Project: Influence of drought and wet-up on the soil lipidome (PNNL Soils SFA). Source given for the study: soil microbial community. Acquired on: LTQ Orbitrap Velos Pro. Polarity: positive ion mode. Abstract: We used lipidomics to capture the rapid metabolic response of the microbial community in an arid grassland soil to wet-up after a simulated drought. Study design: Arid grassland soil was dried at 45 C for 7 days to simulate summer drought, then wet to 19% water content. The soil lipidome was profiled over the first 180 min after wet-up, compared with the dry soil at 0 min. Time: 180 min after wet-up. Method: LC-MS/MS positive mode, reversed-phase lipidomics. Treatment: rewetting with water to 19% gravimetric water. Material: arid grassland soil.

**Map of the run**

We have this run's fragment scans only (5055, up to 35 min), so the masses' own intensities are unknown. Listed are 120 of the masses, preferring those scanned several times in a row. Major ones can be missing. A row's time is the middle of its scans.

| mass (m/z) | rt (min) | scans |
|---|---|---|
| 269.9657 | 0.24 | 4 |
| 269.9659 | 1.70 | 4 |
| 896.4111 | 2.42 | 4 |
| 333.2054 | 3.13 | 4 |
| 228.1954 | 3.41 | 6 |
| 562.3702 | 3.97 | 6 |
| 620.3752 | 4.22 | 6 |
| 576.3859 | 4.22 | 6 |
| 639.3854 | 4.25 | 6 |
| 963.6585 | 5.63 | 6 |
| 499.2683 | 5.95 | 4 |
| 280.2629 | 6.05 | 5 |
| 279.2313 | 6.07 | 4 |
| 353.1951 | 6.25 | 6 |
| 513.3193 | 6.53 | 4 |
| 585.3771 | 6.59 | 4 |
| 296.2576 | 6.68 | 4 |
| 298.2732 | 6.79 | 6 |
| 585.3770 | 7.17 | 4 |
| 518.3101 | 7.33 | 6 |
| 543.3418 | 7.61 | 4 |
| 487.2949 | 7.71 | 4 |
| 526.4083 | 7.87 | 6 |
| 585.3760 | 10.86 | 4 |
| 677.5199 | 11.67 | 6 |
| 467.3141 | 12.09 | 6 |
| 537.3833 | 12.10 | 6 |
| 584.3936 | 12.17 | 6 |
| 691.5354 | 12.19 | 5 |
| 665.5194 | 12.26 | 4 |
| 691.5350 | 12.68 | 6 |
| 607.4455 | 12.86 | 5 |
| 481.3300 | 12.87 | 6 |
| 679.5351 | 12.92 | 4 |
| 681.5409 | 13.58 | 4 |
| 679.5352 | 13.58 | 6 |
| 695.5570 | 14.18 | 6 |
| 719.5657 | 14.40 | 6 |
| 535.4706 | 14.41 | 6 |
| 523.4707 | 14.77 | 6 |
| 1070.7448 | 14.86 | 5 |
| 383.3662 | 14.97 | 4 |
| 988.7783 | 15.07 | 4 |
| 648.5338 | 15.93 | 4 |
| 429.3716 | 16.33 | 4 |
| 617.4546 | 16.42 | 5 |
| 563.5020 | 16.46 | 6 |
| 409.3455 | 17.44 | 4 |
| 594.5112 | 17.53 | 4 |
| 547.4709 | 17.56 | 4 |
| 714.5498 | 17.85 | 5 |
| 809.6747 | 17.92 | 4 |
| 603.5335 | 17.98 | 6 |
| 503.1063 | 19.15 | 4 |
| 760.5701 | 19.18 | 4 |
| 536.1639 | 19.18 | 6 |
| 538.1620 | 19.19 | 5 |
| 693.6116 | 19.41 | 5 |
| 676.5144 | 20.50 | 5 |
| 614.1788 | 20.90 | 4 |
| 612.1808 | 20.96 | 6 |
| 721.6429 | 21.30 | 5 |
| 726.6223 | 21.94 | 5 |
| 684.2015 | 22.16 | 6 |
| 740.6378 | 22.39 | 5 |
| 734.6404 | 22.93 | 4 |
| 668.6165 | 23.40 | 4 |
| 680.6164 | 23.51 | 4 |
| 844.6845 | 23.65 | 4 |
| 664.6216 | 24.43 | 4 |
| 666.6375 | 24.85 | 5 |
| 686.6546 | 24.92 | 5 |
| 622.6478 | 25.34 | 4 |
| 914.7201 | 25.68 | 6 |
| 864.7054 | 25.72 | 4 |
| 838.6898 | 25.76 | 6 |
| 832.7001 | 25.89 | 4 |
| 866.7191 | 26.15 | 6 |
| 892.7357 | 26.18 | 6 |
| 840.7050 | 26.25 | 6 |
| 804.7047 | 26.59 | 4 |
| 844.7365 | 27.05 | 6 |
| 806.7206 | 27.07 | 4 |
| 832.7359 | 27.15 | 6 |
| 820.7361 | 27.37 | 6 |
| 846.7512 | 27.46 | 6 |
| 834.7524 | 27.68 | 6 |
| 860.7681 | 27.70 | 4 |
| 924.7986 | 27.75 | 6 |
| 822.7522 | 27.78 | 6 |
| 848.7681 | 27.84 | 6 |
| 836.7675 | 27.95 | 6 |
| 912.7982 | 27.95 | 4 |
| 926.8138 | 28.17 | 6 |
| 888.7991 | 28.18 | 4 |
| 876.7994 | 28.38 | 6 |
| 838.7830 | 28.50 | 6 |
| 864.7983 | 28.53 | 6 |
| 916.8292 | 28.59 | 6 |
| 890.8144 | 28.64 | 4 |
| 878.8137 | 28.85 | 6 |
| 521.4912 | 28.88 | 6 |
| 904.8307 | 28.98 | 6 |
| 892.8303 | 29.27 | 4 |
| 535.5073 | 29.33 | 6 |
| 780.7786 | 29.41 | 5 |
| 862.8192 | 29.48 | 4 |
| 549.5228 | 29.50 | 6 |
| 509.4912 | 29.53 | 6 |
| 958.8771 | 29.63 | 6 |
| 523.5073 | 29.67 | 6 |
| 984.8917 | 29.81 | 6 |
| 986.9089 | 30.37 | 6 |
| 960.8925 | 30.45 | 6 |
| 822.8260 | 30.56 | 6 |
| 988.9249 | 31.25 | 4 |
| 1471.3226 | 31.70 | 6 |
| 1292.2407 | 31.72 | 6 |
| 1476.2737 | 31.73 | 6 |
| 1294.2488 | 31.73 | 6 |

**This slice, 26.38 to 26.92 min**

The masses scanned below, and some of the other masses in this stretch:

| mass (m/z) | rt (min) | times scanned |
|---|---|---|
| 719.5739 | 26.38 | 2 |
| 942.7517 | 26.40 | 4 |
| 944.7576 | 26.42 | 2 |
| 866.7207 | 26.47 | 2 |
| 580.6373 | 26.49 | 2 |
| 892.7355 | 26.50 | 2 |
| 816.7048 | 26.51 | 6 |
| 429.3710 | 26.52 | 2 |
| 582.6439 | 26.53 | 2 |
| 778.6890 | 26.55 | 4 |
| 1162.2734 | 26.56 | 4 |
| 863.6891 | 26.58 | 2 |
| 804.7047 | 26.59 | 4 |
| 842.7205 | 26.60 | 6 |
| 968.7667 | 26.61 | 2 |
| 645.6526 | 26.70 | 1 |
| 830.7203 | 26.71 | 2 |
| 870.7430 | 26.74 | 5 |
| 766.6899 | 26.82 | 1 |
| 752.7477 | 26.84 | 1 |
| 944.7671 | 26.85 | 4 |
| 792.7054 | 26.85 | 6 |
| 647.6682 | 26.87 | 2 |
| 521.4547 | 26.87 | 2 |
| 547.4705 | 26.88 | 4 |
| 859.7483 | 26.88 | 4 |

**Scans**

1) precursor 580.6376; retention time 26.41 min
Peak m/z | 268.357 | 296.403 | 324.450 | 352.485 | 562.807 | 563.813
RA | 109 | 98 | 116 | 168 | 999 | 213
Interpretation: Likely inorganic or metal-containing ion. A better scan would help confirm this. Confidence 0.78.

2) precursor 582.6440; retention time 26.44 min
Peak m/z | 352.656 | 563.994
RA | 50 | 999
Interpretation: Likely inorganic or metal-containing ion. A better scan would help confirm this. Confidence 0.78.

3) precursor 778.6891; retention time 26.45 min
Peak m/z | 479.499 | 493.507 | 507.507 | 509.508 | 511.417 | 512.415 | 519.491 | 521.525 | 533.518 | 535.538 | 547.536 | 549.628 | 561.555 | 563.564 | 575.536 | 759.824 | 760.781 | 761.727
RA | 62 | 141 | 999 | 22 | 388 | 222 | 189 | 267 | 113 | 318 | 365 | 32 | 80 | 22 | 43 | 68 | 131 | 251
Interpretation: The ion is C48H92NO6+. A better scan would help confirm this. Some main peaks are unassigned, so the spectrum may be mixed.

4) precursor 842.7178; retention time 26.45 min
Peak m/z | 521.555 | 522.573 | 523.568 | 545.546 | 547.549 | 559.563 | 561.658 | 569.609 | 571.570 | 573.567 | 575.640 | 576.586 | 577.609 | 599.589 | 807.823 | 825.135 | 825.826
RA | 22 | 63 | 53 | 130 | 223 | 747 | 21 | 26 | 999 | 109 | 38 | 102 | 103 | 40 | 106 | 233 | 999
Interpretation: Ion formula probably C53H96NO6+. A better scan would help confirm this.

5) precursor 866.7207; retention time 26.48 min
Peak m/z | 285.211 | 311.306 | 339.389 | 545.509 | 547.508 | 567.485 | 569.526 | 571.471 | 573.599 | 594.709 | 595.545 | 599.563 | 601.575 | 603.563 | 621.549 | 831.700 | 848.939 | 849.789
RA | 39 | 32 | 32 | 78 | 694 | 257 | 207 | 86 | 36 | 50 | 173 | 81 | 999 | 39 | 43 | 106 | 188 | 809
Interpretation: Ion formula probably C55H96NO6+. Confidence 0.90.
Assigned peaks: 601.575 = C37H77O5+ | 595.545 = C41H71O2+ | 571.471 = C37H63O4+ | 569.526 = C39H69O2+ | 547.508 = C36H67O3+

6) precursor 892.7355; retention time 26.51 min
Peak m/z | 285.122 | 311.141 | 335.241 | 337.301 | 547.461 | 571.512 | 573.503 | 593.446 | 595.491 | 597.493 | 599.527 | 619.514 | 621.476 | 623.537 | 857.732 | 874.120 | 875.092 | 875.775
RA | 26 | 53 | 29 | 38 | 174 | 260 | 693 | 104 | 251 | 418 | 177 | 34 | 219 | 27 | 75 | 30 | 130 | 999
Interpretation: The ion is C57H98NO6+.

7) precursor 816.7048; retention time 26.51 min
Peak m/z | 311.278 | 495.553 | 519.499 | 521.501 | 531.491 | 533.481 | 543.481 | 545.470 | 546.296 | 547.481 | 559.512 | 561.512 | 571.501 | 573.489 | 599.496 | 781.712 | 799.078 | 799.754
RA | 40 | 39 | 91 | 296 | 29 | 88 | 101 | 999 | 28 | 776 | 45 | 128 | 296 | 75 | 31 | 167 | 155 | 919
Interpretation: Ion formula probably C51H94NO6+.

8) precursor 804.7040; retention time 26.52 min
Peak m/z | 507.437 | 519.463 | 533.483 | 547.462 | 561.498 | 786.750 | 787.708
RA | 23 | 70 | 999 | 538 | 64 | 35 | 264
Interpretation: Ion formula probably C50H94NO6+. A better scan would help confirm this.

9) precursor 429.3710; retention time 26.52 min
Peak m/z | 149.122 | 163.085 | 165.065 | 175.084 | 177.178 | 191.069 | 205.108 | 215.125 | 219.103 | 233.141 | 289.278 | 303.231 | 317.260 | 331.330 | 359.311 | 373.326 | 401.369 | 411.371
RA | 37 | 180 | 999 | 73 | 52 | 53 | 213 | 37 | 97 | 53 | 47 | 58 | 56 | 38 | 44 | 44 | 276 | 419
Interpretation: The ion is C29H49O2+. A better scan would help confirm this. Some main peaks are unassigned, so the spectrum may be mixed.

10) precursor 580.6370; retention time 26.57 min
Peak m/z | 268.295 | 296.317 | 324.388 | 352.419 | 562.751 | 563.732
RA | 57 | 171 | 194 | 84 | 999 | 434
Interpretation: Likely inorganic or metal-containing ion. Confidence 0.80.

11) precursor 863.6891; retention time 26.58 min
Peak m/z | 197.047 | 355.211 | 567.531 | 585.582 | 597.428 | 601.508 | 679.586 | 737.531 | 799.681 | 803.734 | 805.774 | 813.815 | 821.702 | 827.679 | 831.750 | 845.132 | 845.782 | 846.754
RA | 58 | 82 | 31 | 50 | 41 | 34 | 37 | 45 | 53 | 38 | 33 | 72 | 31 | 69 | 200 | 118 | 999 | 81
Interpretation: Ion formula probably C59H91O4+. Some main peaks are unassigned, so the spectrum may be mixed.

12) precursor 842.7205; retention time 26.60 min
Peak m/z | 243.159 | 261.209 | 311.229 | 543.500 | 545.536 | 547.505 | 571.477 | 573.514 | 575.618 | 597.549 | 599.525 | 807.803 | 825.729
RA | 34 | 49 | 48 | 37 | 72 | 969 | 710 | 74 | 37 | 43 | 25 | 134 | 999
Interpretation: The ion is C53H96NO6+.

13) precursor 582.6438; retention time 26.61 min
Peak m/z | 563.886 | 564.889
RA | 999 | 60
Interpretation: Likely inorganic or metal-containing ion. A better scan would help confirm this. Confidence 0.78.

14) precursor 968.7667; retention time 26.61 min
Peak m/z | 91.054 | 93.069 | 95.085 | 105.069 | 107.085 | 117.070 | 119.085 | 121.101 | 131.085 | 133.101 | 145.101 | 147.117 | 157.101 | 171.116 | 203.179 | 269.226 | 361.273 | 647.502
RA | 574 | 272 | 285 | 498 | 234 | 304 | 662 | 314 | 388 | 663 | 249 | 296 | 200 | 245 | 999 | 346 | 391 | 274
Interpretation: Level 3: TG 60:12 | C63H98O6 | [M+NH4]+.
Assigned peaks: 647.502 = C43H67O4+ | 361.273 = C23H37O3+ | 269.226 = C20H29+ | 203.179 = C15H23+ | 171.116 = C13H15+ | 157.101 = C12H13+ | 147.117 = C11H15+ | 145.101 = C11H13+ | 133.101 = C10H13+ | 131.085 = C10H11+ | 121.101 = C9H13+ | 119.085 = C9H11+ | 117.070 = C9H9+ | 107.085 = C8H11+ | 105.069 = C8H9+ | 95.085 = C7H11+ | 93.069 = C7H9+ | 91.054 = C7H7+

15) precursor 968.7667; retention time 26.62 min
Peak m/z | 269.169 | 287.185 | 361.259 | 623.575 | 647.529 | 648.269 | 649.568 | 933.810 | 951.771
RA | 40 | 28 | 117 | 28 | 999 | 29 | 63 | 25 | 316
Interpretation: The ion is C63H102NO6+. A better scan would help confirm this.

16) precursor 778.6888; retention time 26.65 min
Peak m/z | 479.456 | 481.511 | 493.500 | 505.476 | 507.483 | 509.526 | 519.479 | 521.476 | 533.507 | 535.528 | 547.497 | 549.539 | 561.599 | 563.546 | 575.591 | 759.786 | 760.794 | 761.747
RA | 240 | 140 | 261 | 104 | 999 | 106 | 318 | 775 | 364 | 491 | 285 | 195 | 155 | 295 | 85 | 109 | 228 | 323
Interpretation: Ion formula probably C48H92NO6+. A better scan would help confirm this.

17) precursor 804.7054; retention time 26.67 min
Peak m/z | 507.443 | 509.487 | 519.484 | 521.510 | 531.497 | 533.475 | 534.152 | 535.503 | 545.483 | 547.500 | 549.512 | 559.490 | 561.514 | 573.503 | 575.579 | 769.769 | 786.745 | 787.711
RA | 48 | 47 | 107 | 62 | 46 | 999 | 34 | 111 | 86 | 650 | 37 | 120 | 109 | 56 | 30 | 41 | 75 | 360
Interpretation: The ion is C50H94NO6+. A better scan would help confirm this.

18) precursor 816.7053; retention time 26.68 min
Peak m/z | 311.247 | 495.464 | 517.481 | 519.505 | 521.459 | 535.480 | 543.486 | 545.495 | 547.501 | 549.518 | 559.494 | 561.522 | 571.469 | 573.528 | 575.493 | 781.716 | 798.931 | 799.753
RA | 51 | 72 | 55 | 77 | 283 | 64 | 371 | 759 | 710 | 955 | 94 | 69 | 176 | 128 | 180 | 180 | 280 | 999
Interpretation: Ion formula probably C51H94NO6+.

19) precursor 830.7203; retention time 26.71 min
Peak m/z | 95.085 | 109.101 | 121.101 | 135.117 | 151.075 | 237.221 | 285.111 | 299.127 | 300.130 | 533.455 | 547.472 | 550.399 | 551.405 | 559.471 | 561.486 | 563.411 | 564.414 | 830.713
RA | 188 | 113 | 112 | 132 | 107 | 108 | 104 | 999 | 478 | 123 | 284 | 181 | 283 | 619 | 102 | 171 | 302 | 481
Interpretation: Level 3: TG 49:4 | C52H92O6 | [M+NH4]+.
Assigned peaks: 830.713 = C52H96NO6+ precursor | 561.486 = C36H65O4+ | 559.471 = C36H63O4+ | 547.472 = C35H63O4+ | 533.455 = C34H61O4+ | 299.127 = C18H19O4+ | 285.111 = C17H17O4+ | 237.221 = C16H29O+ | 151.075 = C9H11O2+ | 135.117 = C10H15+ | 121.101 = C9H13+ | 109.101 = C8H13+ | 95.085 = C7H11+

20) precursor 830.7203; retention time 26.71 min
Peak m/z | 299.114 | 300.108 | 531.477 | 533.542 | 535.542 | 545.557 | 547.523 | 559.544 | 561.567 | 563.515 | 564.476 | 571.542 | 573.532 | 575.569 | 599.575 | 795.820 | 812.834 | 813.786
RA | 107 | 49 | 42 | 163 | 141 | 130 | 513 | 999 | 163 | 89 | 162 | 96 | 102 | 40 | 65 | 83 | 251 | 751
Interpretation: Ion formula probably C52H96NO6+.

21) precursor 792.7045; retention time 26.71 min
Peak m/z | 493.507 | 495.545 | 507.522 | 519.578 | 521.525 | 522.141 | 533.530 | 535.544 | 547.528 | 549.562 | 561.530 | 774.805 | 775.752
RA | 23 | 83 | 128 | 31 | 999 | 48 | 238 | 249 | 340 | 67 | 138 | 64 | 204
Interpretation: Ion formula probably C49H94NO6+.

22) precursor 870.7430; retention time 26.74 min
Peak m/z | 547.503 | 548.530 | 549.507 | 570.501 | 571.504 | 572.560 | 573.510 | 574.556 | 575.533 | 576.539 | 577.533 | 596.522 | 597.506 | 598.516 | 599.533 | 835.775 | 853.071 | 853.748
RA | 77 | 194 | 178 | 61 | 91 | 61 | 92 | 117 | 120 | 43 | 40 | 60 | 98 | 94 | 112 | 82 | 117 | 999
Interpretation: Ion formula probably C55H98NO6+. What was isolated is the M+2 isotope of that ion.

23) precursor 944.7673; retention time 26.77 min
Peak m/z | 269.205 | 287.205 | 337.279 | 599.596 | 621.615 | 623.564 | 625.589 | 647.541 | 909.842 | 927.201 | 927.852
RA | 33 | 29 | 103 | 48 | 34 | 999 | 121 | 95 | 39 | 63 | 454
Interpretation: Ion formula probably C61H102NO6+. Confidence 0.85.
Assigned peaks: 625.589 = C43H77O2+ | 623.564 = C42H73NO2+• | 599.596 = C38H79O4+

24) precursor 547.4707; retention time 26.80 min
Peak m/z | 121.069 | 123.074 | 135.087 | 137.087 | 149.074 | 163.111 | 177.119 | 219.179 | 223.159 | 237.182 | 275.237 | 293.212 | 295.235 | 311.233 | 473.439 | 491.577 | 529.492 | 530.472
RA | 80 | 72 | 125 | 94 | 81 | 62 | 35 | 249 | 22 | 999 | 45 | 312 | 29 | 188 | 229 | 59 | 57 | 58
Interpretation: Ion formula probably C35H63O4+. Some main peaks are unassigned, so the spectrum may be mixed.

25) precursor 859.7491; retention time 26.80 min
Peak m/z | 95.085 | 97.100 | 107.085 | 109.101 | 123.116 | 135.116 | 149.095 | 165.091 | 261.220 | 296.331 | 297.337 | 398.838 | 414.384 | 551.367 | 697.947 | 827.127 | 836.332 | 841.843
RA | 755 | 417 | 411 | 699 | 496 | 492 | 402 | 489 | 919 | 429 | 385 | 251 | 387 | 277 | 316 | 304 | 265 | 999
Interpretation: Ion formula probably C53H99N2O6+. This ion alone may not settle the call. Confidence 0.65.
Assigned peaks: 414.384 = C29H50O+• | 296.331 = C20H42N+ | 261.220 = C18H29O+ | 165.091 = C10H13O2+ | 135.116 = C10H15+ | 123.116 = C9H15+ | 109.101 = C8H13+ | 107.085 = C8H11+ | 97.100 = C7H13+ | 95.085 = C7H11+

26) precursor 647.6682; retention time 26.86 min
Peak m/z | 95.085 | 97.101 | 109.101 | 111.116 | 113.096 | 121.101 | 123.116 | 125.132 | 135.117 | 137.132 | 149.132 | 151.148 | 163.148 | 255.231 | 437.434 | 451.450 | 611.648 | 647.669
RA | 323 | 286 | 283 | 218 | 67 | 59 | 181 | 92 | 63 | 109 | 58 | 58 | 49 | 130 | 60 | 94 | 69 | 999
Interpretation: The ion is C44H87O2+. Confidence 0.92.
Assigned peaks: 647.669 = C44H87O2+ precursor | 611.648 = C44H83+ (loss of 2 H2O) | 451.450 = C30H59O2+ | 437.434 = C29H57O2+ | 255.231 = C16H31O2+ | 163.148 = C12H19+ | 151.148 = C11H19+ | 149.132 = C11H17+ | 137.132 = C10H17+ | 135.117 = C10H15+ | 125.132 = C9H17+ | 123.116 = C9H15+ | 121.101 = C9H13+ | 113.096 = C7H13O+ | 111.116 = C8H15+ | 109.101 = C8H13+ | 97.101 = C7H13+ | 95.085 = C7H11+

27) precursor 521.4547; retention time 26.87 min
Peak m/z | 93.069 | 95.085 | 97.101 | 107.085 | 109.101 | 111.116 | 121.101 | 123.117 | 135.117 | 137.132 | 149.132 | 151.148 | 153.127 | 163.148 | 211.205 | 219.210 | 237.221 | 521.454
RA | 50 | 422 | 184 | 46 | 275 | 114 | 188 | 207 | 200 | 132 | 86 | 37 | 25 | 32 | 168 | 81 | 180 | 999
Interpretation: The ion is C33H61O4+. Confidence 1.00.
Assigned peaks: 521.454 = C33H61O4+ precursor | 237.221 = C16H29O+ | 219.210 = C16H27+ | 211.205 = C14H27O+ | 163.148 = C12H19+ | 153.127 = C10H17O+ | 151.148 = C11H19+ | 149.132 = C11H17+ | 137.132 = C10H17+ | 135.117 = C10H15+ | 123.117 = C9H15+ | 121.101 = C9H13+ | 111.116 = C8H15+ | 109.101 = C8H13+ | 107.085 = C8H11+ | 97.101 = C7H13+ | 95.085 = C7H11+ | 93.069 = C7H9+

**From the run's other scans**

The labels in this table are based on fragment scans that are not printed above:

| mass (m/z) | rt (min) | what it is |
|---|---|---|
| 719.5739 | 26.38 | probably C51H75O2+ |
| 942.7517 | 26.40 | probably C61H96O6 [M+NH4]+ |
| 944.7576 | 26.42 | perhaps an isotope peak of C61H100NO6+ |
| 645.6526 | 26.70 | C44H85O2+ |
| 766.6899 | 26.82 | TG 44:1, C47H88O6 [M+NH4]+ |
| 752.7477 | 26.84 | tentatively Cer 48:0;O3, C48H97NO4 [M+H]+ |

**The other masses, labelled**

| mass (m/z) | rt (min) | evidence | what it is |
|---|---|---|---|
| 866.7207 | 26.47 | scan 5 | tentatively C55H96NO6+ |
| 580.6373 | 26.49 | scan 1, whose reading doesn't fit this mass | not assigned |
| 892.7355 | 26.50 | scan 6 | probably C57H98NO6+ |
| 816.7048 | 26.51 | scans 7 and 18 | tentatively C51H94NO6+ |
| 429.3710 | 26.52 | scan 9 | probably C29H49O2+ (the spectrum may be mixed) |
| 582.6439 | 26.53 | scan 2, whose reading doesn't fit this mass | not assigned |
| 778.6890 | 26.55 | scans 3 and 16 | probably C48H92NO6+ (the spectrum may be mixed) |
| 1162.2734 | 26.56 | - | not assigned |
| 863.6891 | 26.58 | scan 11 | tentatively C59H91O4+ (the spectrum may be mixed) |
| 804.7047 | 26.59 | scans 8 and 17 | tentatively C50H94NO6+ |
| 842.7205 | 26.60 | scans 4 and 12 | tentatively C53H96NO6+ |
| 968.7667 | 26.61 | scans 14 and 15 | TG 60:12, C63H98O6 [M+NH4]+ |
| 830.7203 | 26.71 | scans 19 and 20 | TG 49:4, C52H92O6 [M+NH4]+ |
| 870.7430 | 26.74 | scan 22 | perhaps an isotope peak of C55H98NO6+ |
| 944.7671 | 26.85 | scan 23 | tentatively C61H102NO6+ |
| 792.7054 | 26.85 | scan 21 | tentatively C49H94NO6+ |
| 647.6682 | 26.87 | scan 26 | C44H87O2+ |
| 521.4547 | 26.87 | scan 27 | C33H61O4+ |
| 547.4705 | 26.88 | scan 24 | tentatively C35H63O4+ (the spectrum may be mixed) |
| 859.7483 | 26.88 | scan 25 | tentatively C53H99N2O6+ |